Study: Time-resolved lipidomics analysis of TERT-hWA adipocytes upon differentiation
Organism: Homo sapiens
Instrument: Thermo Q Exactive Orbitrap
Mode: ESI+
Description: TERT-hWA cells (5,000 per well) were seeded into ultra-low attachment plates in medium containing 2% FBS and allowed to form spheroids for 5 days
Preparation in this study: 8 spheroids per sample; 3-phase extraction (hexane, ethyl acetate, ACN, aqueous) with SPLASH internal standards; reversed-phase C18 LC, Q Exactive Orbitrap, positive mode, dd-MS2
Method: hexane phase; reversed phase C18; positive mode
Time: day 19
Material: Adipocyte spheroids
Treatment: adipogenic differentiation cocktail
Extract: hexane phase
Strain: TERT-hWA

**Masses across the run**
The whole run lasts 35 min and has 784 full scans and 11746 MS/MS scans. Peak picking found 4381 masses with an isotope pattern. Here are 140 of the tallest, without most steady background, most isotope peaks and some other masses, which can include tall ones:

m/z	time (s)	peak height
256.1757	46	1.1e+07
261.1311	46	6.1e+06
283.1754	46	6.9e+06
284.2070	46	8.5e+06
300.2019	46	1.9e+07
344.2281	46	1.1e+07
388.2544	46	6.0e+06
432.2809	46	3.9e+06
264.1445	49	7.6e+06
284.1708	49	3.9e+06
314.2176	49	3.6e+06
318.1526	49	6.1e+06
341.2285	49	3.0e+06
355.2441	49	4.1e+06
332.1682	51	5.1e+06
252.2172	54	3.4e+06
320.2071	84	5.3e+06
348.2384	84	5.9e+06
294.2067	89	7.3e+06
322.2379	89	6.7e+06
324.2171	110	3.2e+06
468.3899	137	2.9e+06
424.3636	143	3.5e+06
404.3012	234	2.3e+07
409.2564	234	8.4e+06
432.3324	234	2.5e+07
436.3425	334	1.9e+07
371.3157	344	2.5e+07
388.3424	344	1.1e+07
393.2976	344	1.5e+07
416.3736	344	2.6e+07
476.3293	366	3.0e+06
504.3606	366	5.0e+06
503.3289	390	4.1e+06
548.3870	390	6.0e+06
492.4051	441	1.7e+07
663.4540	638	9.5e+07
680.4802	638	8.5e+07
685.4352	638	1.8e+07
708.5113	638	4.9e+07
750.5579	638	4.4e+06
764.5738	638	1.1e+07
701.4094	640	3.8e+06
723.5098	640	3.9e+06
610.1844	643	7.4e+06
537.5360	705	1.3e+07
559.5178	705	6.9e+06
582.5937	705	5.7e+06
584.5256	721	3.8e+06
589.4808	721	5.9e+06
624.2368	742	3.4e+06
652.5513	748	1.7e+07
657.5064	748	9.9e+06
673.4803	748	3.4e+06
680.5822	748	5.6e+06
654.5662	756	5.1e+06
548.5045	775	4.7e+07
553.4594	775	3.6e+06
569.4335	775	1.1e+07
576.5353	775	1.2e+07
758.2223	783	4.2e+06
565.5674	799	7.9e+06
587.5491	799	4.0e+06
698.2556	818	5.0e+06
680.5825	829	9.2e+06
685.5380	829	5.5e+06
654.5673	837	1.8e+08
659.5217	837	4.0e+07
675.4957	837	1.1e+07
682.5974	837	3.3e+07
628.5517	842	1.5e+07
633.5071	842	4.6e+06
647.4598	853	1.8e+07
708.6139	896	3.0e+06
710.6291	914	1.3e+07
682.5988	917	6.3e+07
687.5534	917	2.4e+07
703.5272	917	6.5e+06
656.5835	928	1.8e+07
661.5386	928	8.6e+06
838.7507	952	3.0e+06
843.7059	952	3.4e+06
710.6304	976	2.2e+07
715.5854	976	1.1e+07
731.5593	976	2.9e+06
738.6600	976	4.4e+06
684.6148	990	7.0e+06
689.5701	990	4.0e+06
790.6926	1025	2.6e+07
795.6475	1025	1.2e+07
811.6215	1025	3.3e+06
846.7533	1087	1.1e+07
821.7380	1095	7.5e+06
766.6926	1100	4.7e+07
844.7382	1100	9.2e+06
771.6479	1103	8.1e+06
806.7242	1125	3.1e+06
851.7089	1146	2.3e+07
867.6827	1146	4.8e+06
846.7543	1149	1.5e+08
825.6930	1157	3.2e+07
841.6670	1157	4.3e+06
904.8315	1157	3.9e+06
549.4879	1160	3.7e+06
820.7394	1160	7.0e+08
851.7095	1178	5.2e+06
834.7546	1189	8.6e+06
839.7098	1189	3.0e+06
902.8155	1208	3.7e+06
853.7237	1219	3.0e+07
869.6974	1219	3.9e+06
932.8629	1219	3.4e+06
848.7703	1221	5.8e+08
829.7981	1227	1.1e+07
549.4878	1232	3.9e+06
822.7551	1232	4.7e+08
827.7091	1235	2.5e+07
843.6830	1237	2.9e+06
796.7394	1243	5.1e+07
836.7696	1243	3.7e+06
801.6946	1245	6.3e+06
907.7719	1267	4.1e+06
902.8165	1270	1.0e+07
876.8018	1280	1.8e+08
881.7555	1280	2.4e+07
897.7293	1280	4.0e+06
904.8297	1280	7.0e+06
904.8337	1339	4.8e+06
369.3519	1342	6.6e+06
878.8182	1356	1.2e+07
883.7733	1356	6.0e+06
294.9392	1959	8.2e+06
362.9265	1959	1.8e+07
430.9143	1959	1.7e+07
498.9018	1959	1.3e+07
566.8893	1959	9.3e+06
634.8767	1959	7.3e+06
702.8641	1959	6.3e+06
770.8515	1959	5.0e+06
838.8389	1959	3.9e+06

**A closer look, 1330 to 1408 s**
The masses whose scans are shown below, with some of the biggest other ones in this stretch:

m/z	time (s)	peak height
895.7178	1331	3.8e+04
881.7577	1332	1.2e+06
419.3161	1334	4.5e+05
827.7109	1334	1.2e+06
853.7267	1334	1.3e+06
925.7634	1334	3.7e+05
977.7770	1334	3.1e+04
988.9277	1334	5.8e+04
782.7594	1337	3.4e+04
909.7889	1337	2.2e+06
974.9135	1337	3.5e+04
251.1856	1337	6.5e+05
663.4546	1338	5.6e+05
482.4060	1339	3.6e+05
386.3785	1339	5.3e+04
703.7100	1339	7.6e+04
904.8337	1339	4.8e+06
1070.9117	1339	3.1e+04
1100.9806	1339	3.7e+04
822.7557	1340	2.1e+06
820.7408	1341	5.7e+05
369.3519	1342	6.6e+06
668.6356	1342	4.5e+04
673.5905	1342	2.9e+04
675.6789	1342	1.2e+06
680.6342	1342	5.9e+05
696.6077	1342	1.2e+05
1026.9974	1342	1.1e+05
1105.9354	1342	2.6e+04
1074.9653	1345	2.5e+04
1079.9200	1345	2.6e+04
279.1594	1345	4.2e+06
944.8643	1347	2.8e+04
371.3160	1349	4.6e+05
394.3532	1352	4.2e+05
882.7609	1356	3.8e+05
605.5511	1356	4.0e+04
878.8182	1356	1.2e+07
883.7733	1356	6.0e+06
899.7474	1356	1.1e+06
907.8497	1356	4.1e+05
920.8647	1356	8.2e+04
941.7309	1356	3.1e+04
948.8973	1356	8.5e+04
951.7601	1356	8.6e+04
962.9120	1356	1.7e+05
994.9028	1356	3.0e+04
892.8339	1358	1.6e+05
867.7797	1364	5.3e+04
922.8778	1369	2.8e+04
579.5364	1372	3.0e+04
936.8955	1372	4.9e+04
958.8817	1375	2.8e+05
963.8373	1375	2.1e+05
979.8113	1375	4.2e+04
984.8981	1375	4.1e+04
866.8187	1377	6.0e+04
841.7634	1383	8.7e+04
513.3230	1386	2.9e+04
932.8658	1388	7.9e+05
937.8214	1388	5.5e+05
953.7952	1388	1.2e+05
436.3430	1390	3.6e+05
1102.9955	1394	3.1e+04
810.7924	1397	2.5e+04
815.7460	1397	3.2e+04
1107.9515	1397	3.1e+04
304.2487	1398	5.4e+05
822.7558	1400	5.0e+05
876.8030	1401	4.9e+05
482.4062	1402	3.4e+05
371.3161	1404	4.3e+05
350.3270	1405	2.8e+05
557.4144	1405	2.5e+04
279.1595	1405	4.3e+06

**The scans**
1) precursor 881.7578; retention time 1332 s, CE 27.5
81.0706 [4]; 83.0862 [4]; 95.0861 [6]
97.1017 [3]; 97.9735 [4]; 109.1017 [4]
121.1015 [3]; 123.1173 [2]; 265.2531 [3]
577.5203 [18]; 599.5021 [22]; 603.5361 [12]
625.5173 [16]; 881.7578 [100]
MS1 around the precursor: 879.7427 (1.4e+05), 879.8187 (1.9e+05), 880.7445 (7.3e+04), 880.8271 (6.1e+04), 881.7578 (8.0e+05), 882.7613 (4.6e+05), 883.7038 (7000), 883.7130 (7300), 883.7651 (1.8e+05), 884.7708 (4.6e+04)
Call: C55H102NaO6+; most likely C55H102O6 as [M+Na]+. No structure assigned. Class: Glycerolipids.
Peak assignments:
81.0706 C6H9+
83.0862 C6H11+
95.0861 C7H11+
97.1017 C7H13+
109.1017 C8H13+
121.1015 C9H13+
123.1173 C9H15+
265.2531 C18H33O+
599.5021 C37H68NaO4+
625.5173 C39H70NaO4+
881.7578 C55H102NaO6+ precursor

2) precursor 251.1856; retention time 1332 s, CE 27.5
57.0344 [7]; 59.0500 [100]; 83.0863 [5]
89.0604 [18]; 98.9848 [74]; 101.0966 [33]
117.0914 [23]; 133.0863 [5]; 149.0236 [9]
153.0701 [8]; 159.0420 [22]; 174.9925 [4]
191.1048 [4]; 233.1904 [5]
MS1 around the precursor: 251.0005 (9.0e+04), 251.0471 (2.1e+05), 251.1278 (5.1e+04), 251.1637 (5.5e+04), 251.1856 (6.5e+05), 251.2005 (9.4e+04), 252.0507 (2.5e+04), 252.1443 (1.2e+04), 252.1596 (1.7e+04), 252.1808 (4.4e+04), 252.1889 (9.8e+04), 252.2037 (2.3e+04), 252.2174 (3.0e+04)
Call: C12H27O5+; most likely C12H26O5 as [M+H]+. No structure assigned. Class: Organooxygen compounds.
Peak assignments:
57.0344 C3H5O+
59.0500 C3H7O+
83.0863 C6H11+
89.0604 C4H9O2+
101.0966 C6H13O+
117.0914 C6H13O2+
133.0863 C6H13O3+
Chance of each structure for C12H26O5 [M+H]+:
Tetrapropylene glycol, CC(O)COC(C)COC(C)COC(C)CO 31%
1-[2-[2-(2-hydroxypropoxy)propoxy]propoxy]propan-2-ol, CC(O)COCC(C)OCC(C)OCC(C)O 6%
3-[3-[3-(3-hydroxypropoxy)propoxy]propoxy]propan-1-ol, OCCCOCCCOCCCOCCCO 5%
CC(O)COC(C)COCC(C)OCC(C)O 3%
something else 55%

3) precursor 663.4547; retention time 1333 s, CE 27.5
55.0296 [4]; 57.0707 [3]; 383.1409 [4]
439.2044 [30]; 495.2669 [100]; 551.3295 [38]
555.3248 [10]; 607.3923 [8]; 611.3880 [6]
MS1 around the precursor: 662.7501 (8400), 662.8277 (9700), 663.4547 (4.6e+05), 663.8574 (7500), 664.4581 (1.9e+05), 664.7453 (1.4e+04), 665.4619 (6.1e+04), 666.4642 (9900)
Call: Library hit: Tris(2,4-di-tert-butylphenyl)phosphate; C42H63O4P; [M+H]+; CC(C)(C)c1ccc(OP(=O)(Oc2ccc(C(C)(C)C)cc2C(C)(C)C)Oc2ccc(C(C)(C)C)cc2C(C)(C)C)c(C(C)(C)C)c1. Belongs to Organic phosphoric acids and derivatives.
Peak assignments:
383.1409 C22H24O4P+
439.2044 C26H32O4P+
495.2669 C30H40O4P+
551.3295 C34H48O4P+
607.3923 C38H56O4P+

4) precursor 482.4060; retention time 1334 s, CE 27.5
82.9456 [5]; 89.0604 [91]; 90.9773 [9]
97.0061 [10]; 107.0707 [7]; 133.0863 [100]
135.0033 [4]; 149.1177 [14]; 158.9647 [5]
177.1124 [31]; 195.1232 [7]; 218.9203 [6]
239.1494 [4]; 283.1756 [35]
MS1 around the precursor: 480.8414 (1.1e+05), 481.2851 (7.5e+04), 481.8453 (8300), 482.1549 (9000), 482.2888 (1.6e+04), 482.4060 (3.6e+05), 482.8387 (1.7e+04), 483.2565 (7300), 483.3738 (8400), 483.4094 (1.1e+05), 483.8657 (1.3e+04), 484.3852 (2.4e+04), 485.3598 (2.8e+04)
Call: C25H56NO7+; most likely C25H52O7 as [M+NH4]+. No structure assigned. Class: Organooxygen compounds.
Peak assignments:
107.0707 C4H11O3+
149.1177 C7H17O3+
195.1232 C8H19O5+
283.1756 C12H27O7+
Chance of each structure for C25H52O7 [M+NH4]+:
CCCCCCCCCCCCCOCCOCCOCCOCCOCCOCCO 27%
CCCCCCCCCCCC(C)OCCOCCOCCOCCOCCOCCO (in silico) 8%
something else 65%

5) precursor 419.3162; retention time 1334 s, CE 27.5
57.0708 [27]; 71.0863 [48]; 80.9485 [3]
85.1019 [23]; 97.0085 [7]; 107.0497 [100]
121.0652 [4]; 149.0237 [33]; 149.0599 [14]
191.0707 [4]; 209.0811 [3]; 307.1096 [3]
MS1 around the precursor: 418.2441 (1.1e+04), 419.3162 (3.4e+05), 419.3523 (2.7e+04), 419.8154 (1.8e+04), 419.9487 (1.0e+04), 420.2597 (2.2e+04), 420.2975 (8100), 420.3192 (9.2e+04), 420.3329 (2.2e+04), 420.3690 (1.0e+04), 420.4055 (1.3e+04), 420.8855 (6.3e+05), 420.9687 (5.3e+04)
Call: Composition C26H43O4+; not identified further.
Peak assignments:
57.0708 C4H9+
71.0863 C5H11+
85.1019 C6H13+
107.0497 C7H7O+
149.0237 C8H5O3+
149.0599 C9H9O2+
191.0707 C11H11O3+

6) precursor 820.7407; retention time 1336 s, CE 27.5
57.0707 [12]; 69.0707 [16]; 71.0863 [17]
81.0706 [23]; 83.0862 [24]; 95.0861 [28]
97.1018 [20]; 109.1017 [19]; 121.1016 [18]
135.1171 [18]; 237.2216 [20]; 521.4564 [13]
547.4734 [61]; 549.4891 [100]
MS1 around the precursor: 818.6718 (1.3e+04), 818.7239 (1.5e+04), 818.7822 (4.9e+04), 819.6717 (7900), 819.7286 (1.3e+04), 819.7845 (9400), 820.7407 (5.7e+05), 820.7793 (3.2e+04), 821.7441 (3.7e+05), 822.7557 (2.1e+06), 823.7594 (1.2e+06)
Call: Lipid: TG 48:2 (C51H94O6, [M+NH4]+).
Peak assignments:
57.0707 C4H9+
69.0707 C5H9+
71.0863 C5H11+
81.0706 C6H9+
83.0862 C6H11+
95.0861 C7H11+
97.1018 C7H13+
109.1017 C8H13+
121.1016 C9H13+
135.1171 C10H15+
237.2216 C16H29O+
547.4734 C35H63O4+
549.4891 C35H65O4+

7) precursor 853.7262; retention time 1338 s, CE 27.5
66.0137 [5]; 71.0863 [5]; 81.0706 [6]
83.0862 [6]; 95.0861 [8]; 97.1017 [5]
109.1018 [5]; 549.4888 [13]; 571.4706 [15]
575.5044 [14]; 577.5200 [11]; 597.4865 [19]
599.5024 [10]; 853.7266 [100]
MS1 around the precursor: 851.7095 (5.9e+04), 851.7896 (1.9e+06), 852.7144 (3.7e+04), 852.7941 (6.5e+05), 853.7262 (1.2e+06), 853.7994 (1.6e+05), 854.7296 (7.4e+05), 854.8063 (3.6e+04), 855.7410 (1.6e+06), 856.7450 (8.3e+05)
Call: C53H98NaO6+; most likely C53H98O6 as [M+Na]+. No structure assigned. Class: Glycerolipids.
Peak assignments:
71.0863 C5H11+
81.0706 C6H9+
83.0862 C6H11+
95.0861 C7H11+
97.1017 C7H13+
109.1018 C8H13+
571.4706 C35H64NaO4+
597.4865 C37H66NaO4+
599.5024 C37H68NaO4+
853.7266 C53H98NaO6+ precursor

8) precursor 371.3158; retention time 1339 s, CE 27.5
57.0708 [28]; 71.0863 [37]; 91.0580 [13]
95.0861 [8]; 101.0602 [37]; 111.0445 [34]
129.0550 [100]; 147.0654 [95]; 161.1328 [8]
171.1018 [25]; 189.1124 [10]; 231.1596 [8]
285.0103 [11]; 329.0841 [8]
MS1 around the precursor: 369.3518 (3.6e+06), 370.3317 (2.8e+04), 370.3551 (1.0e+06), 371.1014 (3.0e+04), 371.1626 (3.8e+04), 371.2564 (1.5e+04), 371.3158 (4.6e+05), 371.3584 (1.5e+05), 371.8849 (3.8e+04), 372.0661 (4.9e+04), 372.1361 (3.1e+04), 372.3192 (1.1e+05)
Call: Tentative: Di(2-ethylhexyl) adipate (C22H42O4, [M+H]+), C(OC(=O)CCCCC(=O)OCC(CC)CCCC)C(CC)CCCC, or a close isomer. Compound class: Lipids and lipid-like molecules > Fatty Acyls.
Peak assignments:
57.0708 C4H9+
71.0863 C5H11+
101.0602 C5H9O2+
111.0445 C6H7O2+
129.0550 C6H9O3+
147.0654 C6H11O4+

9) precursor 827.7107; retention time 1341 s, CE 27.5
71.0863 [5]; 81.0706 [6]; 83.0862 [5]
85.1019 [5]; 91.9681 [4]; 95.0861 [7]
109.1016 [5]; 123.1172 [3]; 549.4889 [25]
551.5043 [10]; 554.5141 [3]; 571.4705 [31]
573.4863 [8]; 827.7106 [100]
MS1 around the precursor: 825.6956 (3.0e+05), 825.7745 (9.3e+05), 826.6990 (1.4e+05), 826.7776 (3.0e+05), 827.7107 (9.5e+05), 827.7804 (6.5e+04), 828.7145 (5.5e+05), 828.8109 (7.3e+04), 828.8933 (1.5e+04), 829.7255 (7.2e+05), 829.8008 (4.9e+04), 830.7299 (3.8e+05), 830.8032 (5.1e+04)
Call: C51H96NaO6+; most likely C51H96O6 as [M+Na]+. No structure assigned. Class: Glycerolipids.
Peak assignments:
71.0863 C5H11+
81.0706 C6H9+
83.0862 C6H11+
85.1019 C6H13+
95.0861 C7H11+
109.1016 C8H13+
123.1172 C9H15+
571.4705 C35H64NaO4+
573.4863 C35H66NaO4+
827.7106 C51H96NaO6+ precursor

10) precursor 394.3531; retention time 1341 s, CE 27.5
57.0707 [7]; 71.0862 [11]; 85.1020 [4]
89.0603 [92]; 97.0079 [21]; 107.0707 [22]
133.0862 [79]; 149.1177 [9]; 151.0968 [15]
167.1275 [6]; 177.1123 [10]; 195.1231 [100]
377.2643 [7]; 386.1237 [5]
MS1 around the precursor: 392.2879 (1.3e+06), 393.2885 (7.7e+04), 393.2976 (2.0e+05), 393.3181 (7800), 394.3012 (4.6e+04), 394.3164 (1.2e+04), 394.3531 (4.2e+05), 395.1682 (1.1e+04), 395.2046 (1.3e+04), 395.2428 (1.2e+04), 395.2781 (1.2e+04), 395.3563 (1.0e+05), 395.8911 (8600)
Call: C21H48NO5+; most likely C21H44O5 as [M+NH4]+. No structure assigned. Class: Organooxygen compounds.
Peak assignments:
57.0707 C4H9+
71.0862 C5H11+
85.1020 C6H13+
107.0707 C4H11O3+
149.1177 C7H17O3+
151.0968 C6H15O4+
195.1231 C8H19O5+
Chance of each structure for C21H44O5 [M+NH4]+:
2-[2-[2-(2-tridecoxyethoxy)ethoxy]ethoxy]ethanol, CCCCCCCCCCCCCOCCOCCOCCOCCO 13%
2-[2-[2-(2-tridecan-7-yloxyethoxy)ethoxy]ethoxy]ethanol, CCCCCCC(CCCCCC)OCCOCCOCCOCCO 6%
CCCCCCCCCCCC(C)OCCOCCOCCOCCO (in silico) 4%
something else 77%

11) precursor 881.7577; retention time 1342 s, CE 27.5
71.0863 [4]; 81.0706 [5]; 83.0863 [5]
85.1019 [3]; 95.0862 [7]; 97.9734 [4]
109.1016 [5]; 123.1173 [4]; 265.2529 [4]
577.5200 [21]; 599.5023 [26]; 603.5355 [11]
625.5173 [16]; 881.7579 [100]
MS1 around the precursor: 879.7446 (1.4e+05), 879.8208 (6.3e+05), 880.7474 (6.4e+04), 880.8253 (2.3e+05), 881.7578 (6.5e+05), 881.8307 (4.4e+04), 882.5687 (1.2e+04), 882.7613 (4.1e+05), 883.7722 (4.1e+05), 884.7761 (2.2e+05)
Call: C55H102NaO6+; most likely C55H102O6 as [M+Na]+. No structure assigned. Class: Glycerolipids.
Peak assignments:
71.0863 C5H11+
81.0706 C6H9+
83.0863 C6H11+
85.1019 C6H13+
95.0862 C7H11+
109.1016 C8H13+
123.1173 C9H15+
265.2529 C18H33O+
599.5023 C37H68NaO4+
625.5173 C39H70NaO4+
881.7579 C55H102NaO6+ precursor

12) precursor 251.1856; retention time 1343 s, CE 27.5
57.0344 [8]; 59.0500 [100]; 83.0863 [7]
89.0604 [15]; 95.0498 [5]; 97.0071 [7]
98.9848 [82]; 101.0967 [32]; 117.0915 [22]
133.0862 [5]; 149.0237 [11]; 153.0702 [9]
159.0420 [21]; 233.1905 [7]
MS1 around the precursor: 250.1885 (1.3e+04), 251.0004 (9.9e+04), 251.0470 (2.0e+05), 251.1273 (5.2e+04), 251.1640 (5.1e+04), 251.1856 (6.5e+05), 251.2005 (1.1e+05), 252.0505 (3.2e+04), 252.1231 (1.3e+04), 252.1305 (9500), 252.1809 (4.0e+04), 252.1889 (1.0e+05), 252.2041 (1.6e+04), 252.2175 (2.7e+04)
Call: C12H27O5+; most likely C12H26O5 as [M+H]+. No structure assigned. Class: Organooxygen compounds.
Peak assignments:
57.0344 C3H5O+
59.0500 C3H7O+
83.0863 C6H11+
89.0604 C4H9O2+
95.0498 C6H7O+
101.0967 C6H13O+
117.0915 C6H13O2+
133.0862 C6H13O3+
Chance of each structure for C12H26O5 [M+H]+:
Tetrapropylene glycol, CC(O)COC(C)COC(C)COC(C)CO 31%
1-[2-[2-(2-hydroxypropoxy)propoxy]propoxy]propan-2-ol, CC(O)COCC(C)OCC(C)OCC(C)O 6%
3-[3-[3-(3-hydroxypropoxy)propoxy]propoxy]propan-1-ol, OCCCOCCCOCCCOCCCO 5%
CC(O)COC(C)COCC(C)OCC(C)O 3%
something else 55%

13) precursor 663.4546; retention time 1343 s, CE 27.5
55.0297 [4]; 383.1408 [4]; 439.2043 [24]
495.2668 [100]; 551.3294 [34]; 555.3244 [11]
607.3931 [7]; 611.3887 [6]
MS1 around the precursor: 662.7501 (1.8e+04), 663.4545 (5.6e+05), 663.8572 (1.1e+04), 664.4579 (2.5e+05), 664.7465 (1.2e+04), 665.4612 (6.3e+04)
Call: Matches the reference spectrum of Tris(2,4-di-tert-butylphenyl)phosphate. Formula C42H63O4P, ion [M+H]+, structure CC(C)(C)c1ccc(OP(=O)(Oc2ccc(C(C)(C)C)cc2C(C)(C)C)Oc2ccc(C(C)(C)C)cc2C(C)(C)C)c(C(C)(C)C)c1. Belongs to Organic acids and derivatives > Organic phosphoric acids and derivatives.
Peak assignments:
383.1408 C22H24O4P+
439.2043 C26H32O4P+
495.2668 C30H40O4P+
551.3294 C34H48O4P+
607.3931 C38H56O4P+

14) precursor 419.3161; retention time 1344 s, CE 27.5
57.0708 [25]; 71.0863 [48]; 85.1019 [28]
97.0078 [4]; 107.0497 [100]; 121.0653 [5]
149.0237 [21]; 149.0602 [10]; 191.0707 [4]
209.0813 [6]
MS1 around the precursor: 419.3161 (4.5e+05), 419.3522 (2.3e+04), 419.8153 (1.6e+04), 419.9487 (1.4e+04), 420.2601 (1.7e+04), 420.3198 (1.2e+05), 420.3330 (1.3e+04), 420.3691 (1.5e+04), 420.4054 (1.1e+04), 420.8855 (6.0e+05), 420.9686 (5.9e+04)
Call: C26H43O4+; most likely C26H42O4 as [M+H]+. No structure assigned.
Peak assignments:
57.0708 C4H9+
71.0863 C5H11+
85.1019 C6H13+
107.0497 C7H7O+
121.0653 C8H9O+
149.0237 C8H5O3+
149.0602 C9H9O2+
209.0813 C11H13O4+

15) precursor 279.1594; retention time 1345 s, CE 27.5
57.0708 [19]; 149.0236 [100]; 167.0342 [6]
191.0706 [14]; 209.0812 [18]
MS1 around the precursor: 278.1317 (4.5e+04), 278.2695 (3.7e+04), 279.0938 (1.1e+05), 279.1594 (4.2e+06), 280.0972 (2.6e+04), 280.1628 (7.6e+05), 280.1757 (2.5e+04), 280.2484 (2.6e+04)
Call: C16H23O4+; most likely C16H22O4 as [M+H]+. No structure assigned. Class: Benzene and substituted derivatives.
Peak assignments:
57.0708 C4H9+
149.0236 C8H5O3+
167.0342 C8H7O4+
191.0706 C11H11O3+
209.0812 C11H13O4+
Chance of each structure for C16H22O4 [M+H]+:
2-O-pentan-2-yl 1-O-propyl benzene-1,2-dicarboxylate, CCCOC(=O)c1ccccc1C(=O)OC(C)CCC 6%
Dibutyl phthalate, CCCCOC(=O)c1ccccc1C(=O)OCCCC 4%
Diisobutyl phthalate, CC(C)COC(=O)c1ccccc1C(=O)OCC(C)C 3%
something else 87%

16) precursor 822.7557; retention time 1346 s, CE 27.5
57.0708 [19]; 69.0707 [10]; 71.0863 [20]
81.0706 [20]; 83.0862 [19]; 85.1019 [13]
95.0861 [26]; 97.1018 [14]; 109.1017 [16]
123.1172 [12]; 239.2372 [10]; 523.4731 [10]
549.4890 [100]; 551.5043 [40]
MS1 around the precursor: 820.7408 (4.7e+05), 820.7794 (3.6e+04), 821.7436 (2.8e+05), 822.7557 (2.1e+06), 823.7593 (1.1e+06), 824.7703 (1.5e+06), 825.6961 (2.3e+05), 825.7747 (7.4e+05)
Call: Level 3: TG 48:1 | C51H96O6 | [M+NH4]+.
Peak assignments:
57.0708 C4H9+
69.0707 C5H9+
71.0863 C5H11+
81.0706 C6H9+
83.0862 C6H11+
85.1019 C6H13+
95.0861 C7H11+
97.1018 C7H13+
109.1017 C8H13+
123.1172 C9H15+
239.2372 C16H31O+
523.4731 C33H63O4+
549.4890 C35H65O4+
551.5043 C35H67O4+

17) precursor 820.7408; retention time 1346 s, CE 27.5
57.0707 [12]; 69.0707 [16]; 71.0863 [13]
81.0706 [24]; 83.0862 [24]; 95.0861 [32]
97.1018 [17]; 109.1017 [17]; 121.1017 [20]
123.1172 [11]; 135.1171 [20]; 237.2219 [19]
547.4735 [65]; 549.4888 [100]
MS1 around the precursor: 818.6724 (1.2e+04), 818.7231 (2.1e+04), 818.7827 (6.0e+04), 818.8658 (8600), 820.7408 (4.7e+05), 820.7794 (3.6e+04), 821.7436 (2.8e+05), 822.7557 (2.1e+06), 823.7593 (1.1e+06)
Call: [M+NH4]+ of TG 48:2, C51H94O6 (rule-based lipid annotation).
Peak assignments:
57.0707 C4H9+
69.0707 C5H9+
71.0863 C5H11+
81.0706 C6H9+
83.0862 C6H11+
95.0861 C7H11+
97.1018 C7H13+
109.1017 C8H13+
121.1017 C9H13+
123.1172 C9H15+
135.1171 C10H15+
237.2219 C16H29O+
547.4735 C35H63O4+
549.4888 C35H65O4+

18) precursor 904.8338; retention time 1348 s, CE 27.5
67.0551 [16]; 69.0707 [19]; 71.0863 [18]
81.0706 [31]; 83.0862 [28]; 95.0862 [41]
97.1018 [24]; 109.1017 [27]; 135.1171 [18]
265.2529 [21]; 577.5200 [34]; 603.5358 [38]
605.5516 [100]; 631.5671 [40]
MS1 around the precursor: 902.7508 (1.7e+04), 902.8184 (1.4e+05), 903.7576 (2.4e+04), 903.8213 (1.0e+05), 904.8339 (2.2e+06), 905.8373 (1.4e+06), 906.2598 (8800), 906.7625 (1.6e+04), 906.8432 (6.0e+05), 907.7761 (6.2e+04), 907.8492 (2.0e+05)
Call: triacylglycerol; TG 54:2; C57H106O6; [M+NH4]+.
Peak assignments:
67.0551 C5H7+
69.0707 C5H9+
71.0863 C5H11+
81.0706 C6H9+
83.0862 C6H11+
95.0862 C7H11+
97.1018 C7H13+
109.1017 C8H13+
135.1171 C10H15+
265.2529 C18H33O+
577.5200 C37H69O4+
603.5358 C39H71O4+
605.5516 C39H73O4+
631.5671 C41H75O4+

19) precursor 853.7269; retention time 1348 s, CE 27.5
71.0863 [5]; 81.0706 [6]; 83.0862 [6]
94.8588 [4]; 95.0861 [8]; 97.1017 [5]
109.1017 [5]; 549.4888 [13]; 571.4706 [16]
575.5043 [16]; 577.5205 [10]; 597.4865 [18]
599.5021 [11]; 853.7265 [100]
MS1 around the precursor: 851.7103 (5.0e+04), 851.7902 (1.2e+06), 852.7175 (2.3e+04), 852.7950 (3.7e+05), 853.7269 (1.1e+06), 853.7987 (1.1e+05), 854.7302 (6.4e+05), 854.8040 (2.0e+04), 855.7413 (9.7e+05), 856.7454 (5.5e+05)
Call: C53H98NaO6+; most likely C53H98O6 as [M+Na]+. No structure assigned. Class: Glycerolipids.
Peak assignments:
71.0863 C5H11+
81.0706 C6H9+
83.0862 C6H11+
95.0861 C7H11+
97.1017 C7H13+
109.1017 C8H13+
571.4706 C35H64NaO4+
597.4865 C37H66NaO4+
599.5021 C37H68NaO4+
853.7265 C53H98NaO6+ precursor

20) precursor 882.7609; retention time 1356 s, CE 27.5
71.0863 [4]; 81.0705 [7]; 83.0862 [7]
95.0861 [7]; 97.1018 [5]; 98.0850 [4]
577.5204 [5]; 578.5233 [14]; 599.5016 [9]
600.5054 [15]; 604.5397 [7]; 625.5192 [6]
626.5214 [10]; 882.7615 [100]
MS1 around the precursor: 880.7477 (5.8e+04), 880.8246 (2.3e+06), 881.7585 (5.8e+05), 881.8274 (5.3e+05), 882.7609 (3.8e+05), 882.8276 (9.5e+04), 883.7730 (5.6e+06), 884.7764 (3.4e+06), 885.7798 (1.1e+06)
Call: Composition C55H102NaO6+; not identified further. The selected precursor is its M+1 isotope peak.

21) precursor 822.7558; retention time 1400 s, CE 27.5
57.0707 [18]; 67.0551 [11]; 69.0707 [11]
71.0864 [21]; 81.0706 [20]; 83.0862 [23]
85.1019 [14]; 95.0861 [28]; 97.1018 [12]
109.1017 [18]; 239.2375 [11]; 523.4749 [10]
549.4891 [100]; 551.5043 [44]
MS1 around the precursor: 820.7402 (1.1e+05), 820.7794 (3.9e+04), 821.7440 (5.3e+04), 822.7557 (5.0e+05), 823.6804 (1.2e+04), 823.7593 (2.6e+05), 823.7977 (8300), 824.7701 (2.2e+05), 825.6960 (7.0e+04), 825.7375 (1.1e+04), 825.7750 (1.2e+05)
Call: Level 3: TG 48:1 | C51H96O6 | [M+NH4]+.
Peak assignments:
57.0707 C4H9+
67.0551 C5H7+
69.0707 C5H9+
71.0864 C5H11+
81.0706 C6H9+
83.0862 C6H11+
85.1019 C6H13+
95.0861 C7H11+
97.1018 C7H13+
109.1017 C8H13+
239.2375 C16H31O+
523.4749 C33H63O4+
549.4891 C35H65O4+
551.5043 C35H67O4+

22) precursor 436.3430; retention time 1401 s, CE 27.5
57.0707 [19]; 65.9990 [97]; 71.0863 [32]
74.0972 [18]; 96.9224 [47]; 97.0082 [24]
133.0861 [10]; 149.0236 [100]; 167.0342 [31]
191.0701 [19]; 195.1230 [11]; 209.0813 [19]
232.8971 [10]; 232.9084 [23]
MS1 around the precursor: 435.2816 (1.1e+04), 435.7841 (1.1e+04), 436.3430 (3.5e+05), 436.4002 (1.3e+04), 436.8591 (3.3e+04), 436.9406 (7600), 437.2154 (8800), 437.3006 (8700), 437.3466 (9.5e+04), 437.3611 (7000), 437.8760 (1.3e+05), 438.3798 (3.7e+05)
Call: Composition C26H46NO4+; not identified further. Class: Benzene and substituted derivatives.
Peak assignments:
57.0707 C4H9+
71.0863 C5H11+
149.0236 C8H5O3+
167.0342 C8H7O4+
191.0701 C11H11O3+
209.0813 C11H13O4+

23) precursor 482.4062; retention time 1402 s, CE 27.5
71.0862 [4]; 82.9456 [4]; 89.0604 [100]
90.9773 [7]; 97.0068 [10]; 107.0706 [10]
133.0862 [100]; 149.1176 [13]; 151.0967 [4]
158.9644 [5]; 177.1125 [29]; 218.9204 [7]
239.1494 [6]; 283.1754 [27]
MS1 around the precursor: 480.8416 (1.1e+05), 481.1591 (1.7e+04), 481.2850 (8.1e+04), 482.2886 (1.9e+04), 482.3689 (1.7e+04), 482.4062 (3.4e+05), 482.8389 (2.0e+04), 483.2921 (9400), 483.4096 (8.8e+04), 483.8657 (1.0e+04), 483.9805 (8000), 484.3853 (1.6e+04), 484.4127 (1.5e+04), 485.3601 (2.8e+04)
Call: C25H56NO7+; most likely C25H52O7 as [M+NH4]+. No structure assigned. Class: Organooxygen compounds.
Peak assignments:
107.0706 C4H11O3+
149.1176 C7H17O3+
239.1494 C10H23O6+
283.1754 C12H27O7+
Chance of each structure for C25H52O7 [M+NH4]+:
CCCCCCCCCCCCCOCCOCCOCCOCCOCCOCCO 27%
CCCCCCCCCCCC(C)OCCOCCOCCOCCOCCOCCO (in silico) 8%
something else 65%

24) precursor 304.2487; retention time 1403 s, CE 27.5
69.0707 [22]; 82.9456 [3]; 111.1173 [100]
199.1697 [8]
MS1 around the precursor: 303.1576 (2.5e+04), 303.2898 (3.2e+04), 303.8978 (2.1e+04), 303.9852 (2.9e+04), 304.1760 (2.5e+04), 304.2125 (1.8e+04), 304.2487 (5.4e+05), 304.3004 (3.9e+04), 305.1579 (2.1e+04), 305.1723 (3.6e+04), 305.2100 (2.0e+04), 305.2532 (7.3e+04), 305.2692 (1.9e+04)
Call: Composition C16H34NO4+; not identified further. Class: Carboxylic acids and derivatives.
Peak assignments:
69.0707 C5H9+
111.1173 C8H15+
199.1697 C12H23O2+

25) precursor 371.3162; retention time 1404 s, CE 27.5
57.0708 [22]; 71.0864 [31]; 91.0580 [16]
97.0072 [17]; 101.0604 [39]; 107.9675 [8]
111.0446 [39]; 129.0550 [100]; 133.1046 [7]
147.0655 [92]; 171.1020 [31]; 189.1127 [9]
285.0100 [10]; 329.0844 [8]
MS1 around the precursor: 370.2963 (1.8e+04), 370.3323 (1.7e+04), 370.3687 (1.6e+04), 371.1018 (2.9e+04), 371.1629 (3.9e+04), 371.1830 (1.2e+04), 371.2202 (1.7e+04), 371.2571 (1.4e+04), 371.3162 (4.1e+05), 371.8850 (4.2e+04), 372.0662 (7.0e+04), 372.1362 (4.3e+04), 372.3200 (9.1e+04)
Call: C22H42O4, [M+H]+: Di(2-ethylhexyl) adipate or an isomer (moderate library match). CCCCC(CC)COC(=O)CCCCC(=O)OCC(CC)CCCC. Compound class: Fatty Acyls.
Peak assignments:
57.0708 C4H9+
71.0864 C5H11+
101.0604 C5H9O2+
111.0446 C6H7O2+
129.0550 C6H9O3+
147.0655 C6H11O4+

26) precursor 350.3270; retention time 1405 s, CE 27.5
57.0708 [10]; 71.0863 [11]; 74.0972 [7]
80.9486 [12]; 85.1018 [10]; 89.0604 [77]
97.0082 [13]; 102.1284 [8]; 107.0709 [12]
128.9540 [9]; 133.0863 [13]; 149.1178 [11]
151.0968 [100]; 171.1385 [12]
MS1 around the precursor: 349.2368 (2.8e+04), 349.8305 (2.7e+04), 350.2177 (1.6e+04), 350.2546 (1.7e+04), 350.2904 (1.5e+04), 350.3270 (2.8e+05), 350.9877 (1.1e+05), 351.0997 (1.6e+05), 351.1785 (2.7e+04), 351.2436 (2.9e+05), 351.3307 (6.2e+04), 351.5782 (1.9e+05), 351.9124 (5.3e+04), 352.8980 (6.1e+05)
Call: C19H44NO4+; most likely C19H40O4 as [M+NH4]+. No structure assigned. Class: Organooxygen compounds.
Peak assignments:
57.0708 C4H9+
71.0863 C5H11+
85.1018 C6H13+
107.0709 C4H11O3+
149.1178 C7H17O3+
151.0968 C6H15O4+
171.1385 C10H19O2+
Chance of each structure for C19H40O4 [M+NH4]+:
2-[2-(2-tridecoxyethoxy)ethoxy]ethanol, CCCCCCCCCCCCCOCCOCCOCCO 50%
2-[2-(2-tridecan-2-yloxyethoxy)ethoxy]ethanol, CCCCCCCCCCCC(C)OCCOCCOCCO 7%
2-[2-[2-(11-methyldodecoxy)ethoxy]ethoxy]ethanol, CC(C)CCCCCCCCCCOCCOCCOCCO 3%
something else 40%

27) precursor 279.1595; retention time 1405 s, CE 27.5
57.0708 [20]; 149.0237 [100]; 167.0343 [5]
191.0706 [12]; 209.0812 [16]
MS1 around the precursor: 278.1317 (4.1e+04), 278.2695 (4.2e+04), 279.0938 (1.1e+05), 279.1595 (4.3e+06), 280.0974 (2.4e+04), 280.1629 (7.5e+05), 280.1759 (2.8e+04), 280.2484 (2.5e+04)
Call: C16H23O4+; most likely C16H22O4 as [M+H]+. No structure assigned. Class: Benzene and substituted derivatives.
Peak assignments:
57.0708 C4H9+
149.0237 C8H5O3+
167.0343 C8H7O4+
191.0706 C11H11O3+
209.0812 C11H13O4+
Chance of each structure for C16H22O4 [M+H]+:
2-O-pentan-2-yl 1-O-propyl benzene-1,2-dicarboxylate, CCCOC(=O)c1ccccc1C(=O)OC(C)CCC 6%
Dibutyl phthalate, CCCCOC(=O)c1ccccc1C(=O)OCCCC 4%
Diisobutyl phthalate, CC(C)COC(=O)c1ccccc1C(=O)OCC(C)C 3%
something else 87%

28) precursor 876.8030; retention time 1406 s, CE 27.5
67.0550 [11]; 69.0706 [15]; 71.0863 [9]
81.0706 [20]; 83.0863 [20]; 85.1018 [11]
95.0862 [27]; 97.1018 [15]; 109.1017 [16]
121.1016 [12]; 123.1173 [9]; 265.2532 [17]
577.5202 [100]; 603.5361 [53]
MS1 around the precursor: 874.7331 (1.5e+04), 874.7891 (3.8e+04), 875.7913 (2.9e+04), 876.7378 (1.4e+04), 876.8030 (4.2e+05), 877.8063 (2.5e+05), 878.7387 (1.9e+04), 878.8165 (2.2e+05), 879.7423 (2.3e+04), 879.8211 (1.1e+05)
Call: Lipid: TG 52:2 (C55H102O6, [M+NH4]+).
Peak assignments:
67.0550 C5H7+
69.0706 C5H9+
71.0863 C5H11+
81.0706 C6H9+
83.0863 C6H11+
85.1018 C6H13+
95.0862 C7H11+
97.1018 C7H13+
109.1017 C8H13+
121.1016 C9H13+
123.1173 C9H15+
265.2532 C18H33O+
577.5202 C37H69O4+
603.5361 C39H71O4+

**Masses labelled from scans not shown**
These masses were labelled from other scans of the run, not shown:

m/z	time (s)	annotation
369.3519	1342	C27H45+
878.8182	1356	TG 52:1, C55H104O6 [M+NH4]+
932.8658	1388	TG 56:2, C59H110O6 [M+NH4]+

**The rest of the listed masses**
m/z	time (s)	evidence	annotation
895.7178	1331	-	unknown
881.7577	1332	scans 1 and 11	probably C55H102O6 [M+Na]+
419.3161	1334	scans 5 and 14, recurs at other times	probably C26H42O4 [M+H]+ (perhaps background, or a peak's tail)
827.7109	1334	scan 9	probably C51H96O6 [M+Na]+
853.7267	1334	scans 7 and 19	probably C53H98O6 [M+Na]+
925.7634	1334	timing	probably [M+K]+ of the molecule that gives 904.8337 (TG 54:2)
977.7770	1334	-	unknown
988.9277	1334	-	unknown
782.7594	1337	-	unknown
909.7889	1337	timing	probably [M+Na]+ of the molecule that gives 904.8337 (TG 54:2)
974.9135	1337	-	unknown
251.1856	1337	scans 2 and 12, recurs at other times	probably C12H26O5 [M+H]+ (perhaps background, or a peak's tail)
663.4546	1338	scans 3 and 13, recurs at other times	putatively Tris(2,4-di-tert-butylphenyl)phosphate, C42H63O4P [M+H]+, usually a lab contaminant (perhaps background, or a peak's tail)
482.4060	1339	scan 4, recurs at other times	probably C25H52O7 [M+NH4]+ (perhaps background, or a peak's tail)
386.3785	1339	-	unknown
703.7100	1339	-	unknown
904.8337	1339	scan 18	TG 54:2, C57H106O6 [M+NH4]+
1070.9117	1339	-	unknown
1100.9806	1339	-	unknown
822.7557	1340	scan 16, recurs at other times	TG 48:1, C51H96O6 [M+NH4]+ (perhaps background, or a peak's tail)
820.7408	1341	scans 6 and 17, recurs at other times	TG 48:2, C51H94O6 [M+NH4]+ (perhaps background, or a peak's tail)
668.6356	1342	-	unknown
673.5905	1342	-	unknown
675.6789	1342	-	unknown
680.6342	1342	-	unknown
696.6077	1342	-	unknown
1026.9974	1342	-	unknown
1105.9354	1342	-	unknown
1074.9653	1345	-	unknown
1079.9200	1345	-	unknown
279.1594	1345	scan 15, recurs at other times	probably C16H22O4 [M+H]+ (perhaps background, or a peak's tail)
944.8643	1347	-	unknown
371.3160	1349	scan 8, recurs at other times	tentatively Di(2-ethylhexyl) adipate or an isomer, C22H42O4 [M+H]+, usually a lab contaminant (perhaps background, or a peak's tail)
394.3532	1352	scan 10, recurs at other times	probably C21H44O5 [M+NH4]+ (perhaps background, or a peak's tail)
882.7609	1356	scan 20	perhaps an isotope peak of C55H102NaO6+
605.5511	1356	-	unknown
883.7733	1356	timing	probably [M+Na]+ of the molecule that gives 878.8182 (TG 52:1)
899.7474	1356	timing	probably [M+K]+ of the molecule that gives 878.8182 (TG 52:1)
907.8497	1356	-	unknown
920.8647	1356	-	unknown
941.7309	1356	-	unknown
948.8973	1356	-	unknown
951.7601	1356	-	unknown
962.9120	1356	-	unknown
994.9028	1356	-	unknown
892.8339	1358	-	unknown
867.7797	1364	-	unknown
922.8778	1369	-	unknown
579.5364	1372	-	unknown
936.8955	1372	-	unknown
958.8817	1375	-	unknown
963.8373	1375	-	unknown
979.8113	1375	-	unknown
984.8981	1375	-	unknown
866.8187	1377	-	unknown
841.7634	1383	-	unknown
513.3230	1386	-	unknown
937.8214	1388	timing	probably [M+Na]+ of the molecule that gives 932.8658 (TG 56:2)
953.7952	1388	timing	probably [M+K]+ of the molecule that gives 932.8658 (TG 56:2)
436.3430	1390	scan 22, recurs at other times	C26H46NO4+ (perhaps background, or a peak's tail)
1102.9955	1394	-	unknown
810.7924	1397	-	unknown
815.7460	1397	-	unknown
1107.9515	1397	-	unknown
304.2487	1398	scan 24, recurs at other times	C16H34NO4+ (perhaps background, or a peak's tail)
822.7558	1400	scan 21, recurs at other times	TG 48:1, C51H96O6 [M+NH4]+ (perhaps background, or a peak's tail)
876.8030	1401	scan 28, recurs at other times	TG 52:2, C55H102O6 [M+NH4]+ (perhaps background, or a peak's tail)
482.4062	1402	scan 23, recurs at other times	probably C25H52O7 [M+NH4]+ (perhaps background, or a peak's tail)
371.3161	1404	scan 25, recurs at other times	tentatively Di(2-ethylhexyl) adipate or an isomer, C22H42O4 [M+H]+, usually a lab contaminant (perhaps background, or a peak's tail)
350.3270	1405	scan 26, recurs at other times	probably C19H40O4 [M+NH4]+ (perhaps background, or a peak's tail)
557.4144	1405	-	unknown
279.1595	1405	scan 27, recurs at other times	probably C16H22O4 [M+H]+ (perhaps background, or a peak's tail)

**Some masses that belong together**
- At 1339 s, 3 masses probably come from one molecule, TG 54:2 (C57H106O6): 904.8337 [M+NH4]+, 909.7889 [M+Na]+ and 925.7634 [M+K]+.
- At 1356 s, 3 masses probably come from one molecule, TG 52:1 (C55H104O6): 878.8182 [M+NH4]+, 883.7733 [M+Na]+ and 899.7474 [M+K]+.
- At 1388 s, 3 masses probably come from one molecule, TG 56:2 (C59H110O6): 932.8658 [M+NH4]+, 937.8214 [M+Na]+ and 953.7952 [M+K]+.